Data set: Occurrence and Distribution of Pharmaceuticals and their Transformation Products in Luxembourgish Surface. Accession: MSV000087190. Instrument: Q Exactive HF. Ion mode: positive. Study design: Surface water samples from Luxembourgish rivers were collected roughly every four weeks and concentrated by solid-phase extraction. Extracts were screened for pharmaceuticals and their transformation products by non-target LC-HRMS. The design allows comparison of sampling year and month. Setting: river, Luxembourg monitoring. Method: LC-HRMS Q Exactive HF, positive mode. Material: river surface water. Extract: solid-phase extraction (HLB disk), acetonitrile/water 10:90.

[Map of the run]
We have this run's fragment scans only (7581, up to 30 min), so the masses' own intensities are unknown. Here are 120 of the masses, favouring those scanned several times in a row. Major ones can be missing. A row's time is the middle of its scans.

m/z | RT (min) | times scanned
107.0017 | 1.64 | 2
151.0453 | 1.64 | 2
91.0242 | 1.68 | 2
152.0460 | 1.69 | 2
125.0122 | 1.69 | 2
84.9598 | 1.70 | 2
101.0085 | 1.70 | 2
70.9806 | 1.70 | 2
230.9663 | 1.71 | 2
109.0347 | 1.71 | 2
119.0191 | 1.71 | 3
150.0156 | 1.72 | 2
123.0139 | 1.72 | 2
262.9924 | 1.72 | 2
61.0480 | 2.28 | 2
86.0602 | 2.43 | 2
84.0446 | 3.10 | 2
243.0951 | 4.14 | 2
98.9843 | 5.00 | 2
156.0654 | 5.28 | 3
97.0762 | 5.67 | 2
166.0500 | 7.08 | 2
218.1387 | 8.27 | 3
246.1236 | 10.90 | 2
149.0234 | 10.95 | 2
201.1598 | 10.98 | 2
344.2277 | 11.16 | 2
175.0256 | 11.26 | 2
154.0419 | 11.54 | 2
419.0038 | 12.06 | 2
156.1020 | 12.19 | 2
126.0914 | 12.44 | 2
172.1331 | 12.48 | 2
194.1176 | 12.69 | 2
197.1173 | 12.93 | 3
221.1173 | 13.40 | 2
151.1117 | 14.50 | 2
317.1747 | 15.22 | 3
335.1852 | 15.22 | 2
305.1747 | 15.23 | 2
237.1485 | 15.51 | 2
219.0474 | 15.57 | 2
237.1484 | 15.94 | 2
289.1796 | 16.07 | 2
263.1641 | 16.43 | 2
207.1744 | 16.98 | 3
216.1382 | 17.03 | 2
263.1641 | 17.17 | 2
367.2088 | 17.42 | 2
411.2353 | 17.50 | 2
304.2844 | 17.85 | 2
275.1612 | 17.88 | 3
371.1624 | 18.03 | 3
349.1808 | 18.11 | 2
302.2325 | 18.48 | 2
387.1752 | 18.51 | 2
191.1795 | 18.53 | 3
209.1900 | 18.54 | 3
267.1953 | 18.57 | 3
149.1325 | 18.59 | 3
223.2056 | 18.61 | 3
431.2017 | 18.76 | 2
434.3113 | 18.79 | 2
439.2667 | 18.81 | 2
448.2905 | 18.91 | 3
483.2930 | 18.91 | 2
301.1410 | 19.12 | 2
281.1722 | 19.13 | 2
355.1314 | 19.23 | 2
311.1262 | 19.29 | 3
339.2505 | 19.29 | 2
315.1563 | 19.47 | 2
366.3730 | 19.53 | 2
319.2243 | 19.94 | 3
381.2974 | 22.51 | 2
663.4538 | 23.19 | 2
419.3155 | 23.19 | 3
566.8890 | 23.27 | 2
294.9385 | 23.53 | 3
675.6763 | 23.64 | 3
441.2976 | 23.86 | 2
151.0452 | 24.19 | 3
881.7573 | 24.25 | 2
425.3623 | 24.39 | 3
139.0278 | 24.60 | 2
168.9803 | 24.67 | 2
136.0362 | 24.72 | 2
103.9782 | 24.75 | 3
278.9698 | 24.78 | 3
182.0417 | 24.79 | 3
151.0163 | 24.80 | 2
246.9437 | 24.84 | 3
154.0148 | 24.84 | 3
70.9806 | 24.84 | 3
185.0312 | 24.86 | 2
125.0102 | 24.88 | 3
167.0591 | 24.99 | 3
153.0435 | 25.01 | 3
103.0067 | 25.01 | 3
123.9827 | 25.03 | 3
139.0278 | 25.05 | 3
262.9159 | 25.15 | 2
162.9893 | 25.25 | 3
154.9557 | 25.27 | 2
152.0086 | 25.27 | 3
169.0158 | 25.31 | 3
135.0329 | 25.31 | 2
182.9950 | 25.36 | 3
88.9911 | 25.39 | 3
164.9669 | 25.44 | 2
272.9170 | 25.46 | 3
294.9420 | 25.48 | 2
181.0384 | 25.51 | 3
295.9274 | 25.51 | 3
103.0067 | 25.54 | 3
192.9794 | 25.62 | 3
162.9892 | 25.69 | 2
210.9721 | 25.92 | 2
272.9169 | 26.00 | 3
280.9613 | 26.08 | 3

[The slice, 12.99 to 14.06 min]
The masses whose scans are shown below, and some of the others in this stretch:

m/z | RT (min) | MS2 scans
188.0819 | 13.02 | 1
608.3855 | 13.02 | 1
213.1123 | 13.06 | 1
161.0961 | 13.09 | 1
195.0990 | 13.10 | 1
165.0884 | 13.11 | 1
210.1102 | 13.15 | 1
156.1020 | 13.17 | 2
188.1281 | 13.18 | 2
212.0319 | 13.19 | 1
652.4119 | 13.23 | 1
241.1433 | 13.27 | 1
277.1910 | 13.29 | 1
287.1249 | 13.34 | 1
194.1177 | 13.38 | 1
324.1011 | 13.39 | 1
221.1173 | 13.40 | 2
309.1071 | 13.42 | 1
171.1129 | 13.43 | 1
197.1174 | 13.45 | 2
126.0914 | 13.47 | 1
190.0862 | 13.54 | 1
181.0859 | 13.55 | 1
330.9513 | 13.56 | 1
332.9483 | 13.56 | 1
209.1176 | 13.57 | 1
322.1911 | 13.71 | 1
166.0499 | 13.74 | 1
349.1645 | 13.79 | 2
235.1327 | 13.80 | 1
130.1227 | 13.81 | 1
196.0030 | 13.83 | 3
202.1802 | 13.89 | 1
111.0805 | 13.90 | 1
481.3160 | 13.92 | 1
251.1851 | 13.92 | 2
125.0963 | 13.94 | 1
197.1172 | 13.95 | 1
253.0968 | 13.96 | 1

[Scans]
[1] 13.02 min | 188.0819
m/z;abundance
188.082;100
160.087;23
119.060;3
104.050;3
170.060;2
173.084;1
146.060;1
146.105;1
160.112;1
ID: [M+H]+ of C10H9N3O; best candidate, uncertain: Metamitron-desamino, Cc1nnc(-c2ccccc2)c(=O)[nH]1.
Annotated peaks:
104.050 C7H6N+ (C3H4N2O lost)
119.060 C7H7N2+ (C3H3NO lost)
160.087 C9H10N3+ (CO lost)
188.082 precursor
Candidates for C10H9N3O [M+H]+, with the chance of each:
Metamitron-desamino, Cc1nnc(-c2ccccc2)c(=O)[nH]1, p=0.69
something else, p=0.31

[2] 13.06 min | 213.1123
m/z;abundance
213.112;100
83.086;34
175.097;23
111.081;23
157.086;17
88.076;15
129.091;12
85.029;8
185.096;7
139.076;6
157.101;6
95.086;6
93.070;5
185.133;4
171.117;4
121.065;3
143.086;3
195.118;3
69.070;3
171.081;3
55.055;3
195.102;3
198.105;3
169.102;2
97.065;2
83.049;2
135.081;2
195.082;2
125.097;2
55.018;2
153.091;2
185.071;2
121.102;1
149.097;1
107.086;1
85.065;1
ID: Ion C11H17O4+, likely [M+H]+ of C11H16O4; structure open.
Annotated peaks:
55.018 C3H3O+
55.055 C4H7+
69.070 C5H9+
83.049 C5H7O+
83.086 C6H11+
85.029 C4H5O2+
85.065 C5H9O+
93.070 C7H9+
95.086 C7H11+
97.065 C6H9O+
107.086 C8H11+
111.081 C7H11O+
121.065 C8H9O+ (C3H8O3 lost)
121.102 C9H13+ (C2H4O4 lost)
125.097 C8H13O+ (C3H4O3 lost)
129.091 C7H13O2+ (C4H4O2 lost)
135.081 C9H11O+ (C2H6O3 lost)
139.076 C8H11O2+ (C3H6O2 lost)
149.097 C10H13O+ (CH2O2 + H2O lost)
153.091 C9H13O2+ (C2H4O2 lost)
157.086 C8H13O3+ (C3H4O lost)
175.097 C8H15O4+ (C3H2 lost)
195.102 C11H15O3+ (H2O lost)
213.112 precursor
Candidates, with the chance of each:
8-oxo-8-prop-2-ynoxyoctanoic acid, C#CCOC(=O)CCCCCCC(=O)O as [M+H]+, p=0.29
8-(oxiran-2-ylmethoxy)-8-oxooctanoic acid, O=C(O)CCCCCCC(=O)OCC1CO1 as [M+H-H2O]+, p=0.07
something else, p=0.64

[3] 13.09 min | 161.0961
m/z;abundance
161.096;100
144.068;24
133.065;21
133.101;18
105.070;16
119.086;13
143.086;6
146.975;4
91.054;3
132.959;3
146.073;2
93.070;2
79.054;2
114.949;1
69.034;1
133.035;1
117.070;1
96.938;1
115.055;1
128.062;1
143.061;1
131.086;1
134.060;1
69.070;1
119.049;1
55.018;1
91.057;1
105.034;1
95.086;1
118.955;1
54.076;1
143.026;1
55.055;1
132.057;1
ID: The ion is C11H13O+. May be an in-source fragment.
Annotated peaks:
69.034 C4H5O+ (C7H8 lost)
79.054 C6H7+ (C5H6O lost)
91.054 C7H7+ (C4H6O lost)
93.070 C7H9+ (C4H4O lost)
105.070 C8H9+ (C3H4O lost)
115.055 C9H7+ (C2H6O lost)
117.070 C9H9+ (C2H4O lost)
119.086 C9H11+ (C2H2O lost)
131.086 C10H11+ (CH2O lost)
133.065 C9H9O+ (C2H4 lost)
133.101 C10H13+ (CO lost)
143.086 C11H11+ (H2O lost)
161.096 precursor

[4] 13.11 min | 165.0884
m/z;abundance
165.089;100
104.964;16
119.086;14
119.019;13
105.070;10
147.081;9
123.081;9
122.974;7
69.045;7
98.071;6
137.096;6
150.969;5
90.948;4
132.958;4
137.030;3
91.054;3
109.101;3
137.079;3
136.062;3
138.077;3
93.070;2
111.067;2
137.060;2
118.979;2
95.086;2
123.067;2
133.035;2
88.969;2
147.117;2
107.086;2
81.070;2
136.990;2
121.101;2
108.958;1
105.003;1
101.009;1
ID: Ion formula probably C6H9N6+. The call may need more than this one scan.

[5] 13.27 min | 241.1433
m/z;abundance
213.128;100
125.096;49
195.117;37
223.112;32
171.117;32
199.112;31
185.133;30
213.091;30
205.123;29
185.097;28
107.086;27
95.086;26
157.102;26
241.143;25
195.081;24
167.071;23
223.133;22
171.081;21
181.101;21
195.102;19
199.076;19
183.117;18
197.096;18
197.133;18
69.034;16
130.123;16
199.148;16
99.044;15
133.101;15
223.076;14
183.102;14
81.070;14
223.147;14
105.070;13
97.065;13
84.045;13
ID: The ion is C13H21O4+. This scan alone may not settle the call.

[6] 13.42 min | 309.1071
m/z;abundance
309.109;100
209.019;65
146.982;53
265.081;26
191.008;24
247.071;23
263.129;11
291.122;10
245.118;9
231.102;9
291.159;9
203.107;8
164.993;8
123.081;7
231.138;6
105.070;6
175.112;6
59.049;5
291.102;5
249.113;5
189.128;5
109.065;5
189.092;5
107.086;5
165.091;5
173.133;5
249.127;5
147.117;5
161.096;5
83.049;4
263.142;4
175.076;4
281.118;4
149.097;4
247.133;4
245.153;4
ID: Ion C10H23NaO7P+, likely [M+Na]+ of C10H23O7P; structure open. Class: Organic phosphoric acids and derivatives. This ion alone may not settle the call.
Annotated peaks:
59.049 C3H7O+
83.049 C5H7O+
105.070 C8H9+
107.086 C8H11+
109.065 C7H9O+
123.081 C8H11O+
146.982 C2H5NaO4P+
149.097 C10H13O+
164.993 C2H7NaO5P+
165.091 C10H13O2+
191.008 C4H9NaO5P+
209.019 C4H11NaO6P+
247.071 C8H17NaO5P+ (C2H6O2 lost)
265.081 C8H19NaO6P+ (C2H4O lost)
309.109 precursor

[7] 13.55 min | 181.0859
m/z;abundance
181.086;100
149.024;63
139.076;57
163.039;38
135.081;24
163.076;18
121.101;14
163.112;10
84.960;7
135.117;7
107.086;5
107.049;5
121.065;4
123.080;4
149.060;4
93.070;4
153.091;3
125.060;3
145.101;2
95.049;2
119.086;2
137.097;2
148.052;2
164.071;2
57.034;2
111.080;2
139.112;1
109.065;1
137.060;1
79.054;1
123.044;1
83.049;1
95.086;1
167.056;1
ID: The ion is C10H13O3+.

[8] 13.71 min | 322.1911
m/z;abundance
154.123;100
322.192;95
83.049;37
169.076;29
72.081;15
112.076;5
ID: Ion formula probably C20H24N3O+.
Annotated peaks:
72.081 C4H10N+
83.049 C5H7O+
112.076 C6H10NO+
154.123 C9H16NO+
169.076 C11H9N2+
322.192 precursor

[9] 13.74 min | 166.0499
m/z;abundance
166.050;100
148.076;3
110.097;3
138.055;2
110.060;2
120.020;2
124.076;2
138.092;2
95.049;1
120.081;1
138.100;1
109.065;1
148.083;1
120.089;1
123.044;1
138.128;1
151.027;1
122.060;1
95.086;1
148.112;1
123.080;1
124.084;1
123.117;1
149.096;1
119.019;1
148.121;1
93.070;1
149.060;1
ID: Ion C8H8NO3+, likely [M+H]+ of C8H7NO3; structure open.

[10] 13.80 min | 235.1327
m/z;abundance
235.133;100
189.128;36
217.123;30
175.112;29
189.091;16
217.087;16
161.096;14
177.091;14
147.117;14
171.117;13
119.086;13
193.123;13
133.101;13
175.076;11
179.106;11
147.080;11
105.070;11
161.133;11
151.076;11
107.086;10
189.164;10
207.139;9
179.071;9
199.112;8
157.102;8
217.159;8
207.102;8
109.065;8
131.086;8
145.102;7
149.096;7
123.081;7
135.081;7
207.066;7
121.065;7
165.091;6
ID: Level 3: related to the [M+H]+ ion of Terrecyclic Acid, C=C1C(=O)CC2C3CCC(C(=O)O)C12CC3(C)C, with -CH2 (-14.0157 Da). So [M+H]+ of C14H18O3. The scaffold is a hypothesis.
Annotated peaks:
105.070 C8H9+
107.086 C8H11+
109.065 C7H9O+
119.086 C9H11+
123.081 C8H11O+
131.086 C10H11+
133.101 C10H13+
145.102 C11H13+ (C3H6O3 lost)
147.080 C10H11O+ (C4H8O2 lost)
147.117 C11H15+ (C3H4O3 lost)
151.076 C9H11O2+ (C5H8O lost)
157.102 C12H13+ (C2H6O3 lost)
161.096 C11H13O+ (C3H6O2 lost)
161.133 C12H17+ (C2H2O3 lost)
165.091 C10H13O2+ (C4H6O lost)
171.117 C13H15+ (CH2O2 + H2O lost)
175.076 C11H11O2+ (C3H8O lost)
175.112 C12H15O+ (C2H4O2 lost)
177.091 C11H13O2+ (C3H6O lost)
179.071 C10H11O3+ (C4H8 lost)
189.128 C13H17O+ (CH2O2 lost)
193.123 C12H17O2+ (C2H2O lost)
199.112 C14H15O+ (2 H2O lost)
207.139 C13H19O2+ (CO lost)
217.123 C14H17O2+ (H2O lost)
235.133 precursor

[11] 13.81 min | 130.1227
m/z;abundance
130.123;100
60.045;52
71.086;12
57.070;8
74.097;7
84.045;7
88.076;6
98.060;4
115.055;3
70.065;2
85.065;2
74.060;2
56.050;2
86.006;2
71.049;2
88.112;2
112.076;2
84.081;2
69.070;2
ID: Ion C7H16NO+, likely [M+H]+ of C7H15NO; structure open.
Annotated peaks:
57.070 C4H9+ (C3H7NO lost)
60.045 C2H6NO+ (C5H10 lost)
70.065 C4H8N+ (C3H8O lost)
71.086 C5H11+ (C2H5NO lost)
74.097 C4H12N+ (C3H4O lost)
85.065 C5H9O+ (C2H7N lost)
88.076 C4H10NO+ (C3H6 lost)
130.123 precursor
Candidates for C7H15NO [M+H]+, with the chance of each:
N-pentylacetamide, CCCCCNC(C)=O, p=0.07
N-(3-Methylbutyl)acetamide, CC(=O)NCCC(C)C, p=0.04
something else, p=0.89

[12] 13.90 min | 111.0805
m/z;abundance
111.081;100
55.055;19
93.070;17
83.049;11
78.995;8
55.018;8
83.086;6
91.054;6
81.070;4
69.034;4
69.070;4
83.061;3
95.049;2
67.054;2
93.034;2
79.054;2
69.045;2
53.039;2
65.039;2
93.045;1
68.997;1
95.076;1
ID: The ion is C7H11O+.
Annotated peaks:
53.039 C4H5+ (C3H6O lost)
55.018 C3H3O+ (C4H8 lost)
55.055 C4H7+ (C3H4O lost)
65.039 C5H5+ (C2H6O lost)
67.054 C5H7+ (C2H4O lost)
69.034 C4H5O+ (C3H6 lost)
69.070 C5H9+ (C2H2O lost)
79.054 C6H7+ (CH4O lost)
81.070 C6H9+ (CH2O lost)
83.049 C5H7O+ (C2H4 lost)
83.086 C6H11+ (CO lost)
93.070 C7H9+ (H2O lost)
95.049 C6H7O+ (CH4 lost)
111.081 precursor

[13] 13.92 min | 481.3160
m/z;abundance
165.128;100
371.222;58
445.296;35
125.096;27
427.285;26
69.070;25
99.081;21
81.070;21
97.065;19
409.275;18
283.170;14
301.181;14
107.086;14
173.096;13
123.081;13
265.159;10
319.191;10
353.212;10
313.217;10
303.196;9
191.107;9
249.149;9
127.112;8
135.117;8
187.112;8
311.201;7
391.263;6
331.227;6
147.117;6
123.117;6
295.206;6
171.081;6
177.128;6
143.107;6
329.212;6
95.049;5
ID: Likely Ecdysterone, CC(C)(O)CCC(O)C(C)(O)C1CCC2(O)C3=CC(=O)C4CC(O)C(O)CC4(C)C3CCC12C (C27H44O7, [M+H]+).
Annotated peaks:
69.070 C5H9+
81.070 C6H9+
95.049 C6H7O+
97.065 C6H9O+
99.081 C6H11O+
107.086 C8H11+
123.081 C8H11O+
123.117 C9H15+
125.096 C8H13O+
127.112 C8H15O+
135.117 C10H15+
143.107 C8H15O2+
147.117 C11H15+
165.128 C11H17O+
171.081 C12H11O+
173.096 C12H13O+
177.128 C12H17O+
187.112 C13H15O+
191.107 C12H15O2+
249.149 C15H21O3+
303.196 C19H27O3+
319.191 C19H27O4+
331.227 C21H31O3+
391.263 C27H35O2+
409.275 C27H37O3+
427.285 C27H39O4+ (3 H2O lost)
445.296 C27H41O5+ (2 H2O lost)
Candidates for C27H44O7 [M+H]+, with the chance of each:
Ecdysterone, CC(C)(O)CCC(O)C(C)(O)C1CCC2(O)C3=CC(=O)C4CC(O)C(O)CC4(C)C3CCC12C, p=0.76
CC(C)(O)CCC(O)C(C)(O)C1CCC(=O)C23CC(=O)C4CC(O)C(O)CC4(C)C2CCC13C, p=0.03
something else, p=0.21

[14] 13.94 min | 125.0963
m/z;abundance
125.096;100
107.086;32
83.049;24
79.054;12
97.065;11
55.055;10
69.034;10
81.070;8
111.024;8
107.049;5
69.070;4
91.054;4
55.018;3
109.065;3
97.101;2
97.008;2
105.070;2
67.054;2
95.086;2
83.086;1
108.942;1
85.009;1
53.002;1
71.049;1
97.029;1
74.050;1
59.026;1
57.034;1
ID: The ion is C8H13O+.
Annotated peaks:
55.018 C3H3O+ (C5H10 lost)
55.055 C4H7+ (C4H6O lost)
67.054 C5H7+ (C3H6O lost)
69.034 C4H5O+ (C4H8 lost)
69.070 C5H9+ (C3H4O lost)
79.054 C6H7+ (C2H6O lost)
81.070 C6H9+ (C2H4O lost)
83.049 C5H7O+ (C3H6 lost)
83.086 C6H11+ (C2H2O lost)
91.054 C7H7+
95.086 C7H11+ (CH2O lost)
97.065 C6H9O+ (C2H4 lost)
97.101 C7H13+ (CO lost)
107.086 C8H11+ (H2O lost)
109.065 C7H9O+ (CH4 lost)
125.096 precursor

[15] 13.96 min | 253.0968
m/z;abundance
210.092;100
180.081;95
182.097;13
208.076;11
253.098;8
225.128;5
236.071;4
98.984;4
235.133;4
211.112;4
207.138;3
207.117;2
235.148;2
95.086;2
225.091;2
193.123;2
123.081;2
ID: Ion C15H13N2O2+, likely [M+H]+ of C15H12N2O2; structure open.
Annotated peaks:
180.081 C13H10N+ (C2H3NO2 lost)
182.097 C13H12N+ (C2HNO2 lost)
208.076 C14H10NO+ (CH3NO lost)
210.092 C14H12NO+ (HNCO lost)
236.071 C15H10NO2+ (NH3 lost)
253.098 precursor
Candidates for C15H12N2O2 [M+H]+, with the chance of each:
Oxcarbazepine, NC(=O)N1c2ccccc2CC(=O)c2ccccc21, p=0.21
Carbamazepine-10,11-epoxide, NC(=O)N1c2ccccc2C2OC2c2ccccc21, p=0.07
NC(=O)N1C2=CC3OC3C=C2C=Cc2ccccc21, p=0.05
something else, p=0.67

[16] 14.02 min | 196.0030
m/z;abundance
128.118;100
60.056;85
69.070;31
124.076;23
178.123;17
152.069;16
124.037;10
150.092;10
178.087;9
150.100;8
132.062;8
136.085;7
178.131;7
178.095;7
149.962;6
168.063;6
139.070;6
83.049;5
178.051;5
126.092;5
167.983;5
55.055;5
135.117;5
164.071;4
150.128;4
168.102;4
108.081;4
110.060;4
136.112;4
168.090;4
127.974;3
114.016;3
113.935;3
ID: Likely iron adduct ion: FeC4H12O5+. This scan alone may not settle the call.

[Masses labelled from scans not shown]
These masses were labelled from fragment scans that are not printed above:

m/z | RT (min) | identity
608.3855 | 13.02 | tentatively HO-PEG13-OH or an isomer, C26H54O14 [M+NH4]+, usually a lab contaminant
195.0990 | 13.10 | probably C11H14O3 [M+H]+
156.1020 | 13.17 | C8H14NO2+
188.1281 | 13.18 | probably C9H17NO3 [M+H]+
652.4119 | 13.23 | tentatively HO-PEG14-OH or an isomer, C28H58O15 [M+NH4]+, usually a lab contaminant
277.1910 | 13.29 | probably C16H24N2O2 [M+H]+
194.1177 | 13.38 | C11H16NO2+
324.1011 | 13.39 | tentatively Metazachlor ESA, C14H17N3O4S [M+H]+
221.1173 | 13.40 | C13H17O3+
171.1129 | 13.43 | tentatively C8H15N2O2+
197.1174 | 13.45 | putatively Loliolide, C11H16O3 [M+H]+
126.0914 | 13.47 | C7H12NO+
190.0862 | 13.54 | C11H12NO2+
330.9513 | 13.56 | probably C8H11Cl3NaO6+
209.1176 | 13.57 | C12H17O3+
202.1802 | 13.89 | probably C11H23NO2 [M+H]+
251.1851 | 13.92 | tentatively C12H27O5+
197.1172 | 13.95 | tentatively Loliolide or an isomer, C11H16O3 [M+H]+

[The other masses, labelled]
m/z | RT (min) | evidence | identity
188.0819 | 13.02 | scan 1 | tentatively Metamitron-desamino, C10H9N3O [M+H]+
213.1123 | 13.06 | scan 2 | probably C11H16O4 [M+H]+
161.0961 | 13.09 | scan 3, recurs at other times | C11H13O+ (perhaps background, or a peak's tail)
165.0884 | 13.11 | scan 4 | tentatively C6H9N6+
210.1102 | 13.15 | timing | probably [M+Na]+ of the molecule that gives 188.1281 (C9H17NO3)
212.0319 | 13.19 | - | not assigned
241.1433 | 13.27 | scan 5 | probably C13H21O4+
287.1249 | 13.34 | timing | probably [M+H]+ of the molecule that gives 309.1071 (C10H23O7P)
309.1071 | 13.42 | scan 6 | probably C10H23O7P [M+Na]+
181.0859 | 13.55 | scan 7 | probably C10H13O3+
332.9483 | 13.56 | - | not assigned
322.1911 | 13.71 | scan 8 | tentatively C20H24N3O+
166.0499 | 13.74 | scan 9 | probably C8H7NO3 [M+H]+
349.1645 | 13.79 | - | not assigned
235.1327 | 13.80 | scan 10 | probably C14H18O3 [M+H]+
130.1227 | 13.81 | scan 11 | probably C7H15NO [M+H]+
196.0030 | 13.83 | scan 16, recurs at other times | probably an iron adduct ion (perhaps background, or a peak's tail)
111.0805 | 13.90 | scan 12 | C7H11O+
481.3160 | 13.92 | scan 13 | likely Ecdysterone, C27H44O7 [M+H]+
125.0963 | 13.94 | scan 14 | C8H13O+
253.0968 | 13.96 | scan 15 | probably C15H12N2O2 [M+H]+

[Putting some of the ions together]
- At 13.18 min, 2 masses probably come from one molecule, C9H17NO3: 188.1281 [M+H]+ and 210.1102 [M+Na]+.
- At 13.42 min, 2 masses probably come from one molecule, C10H23O7P: 309.1071 [M+Na]+ and 287.1249 [M+H]+.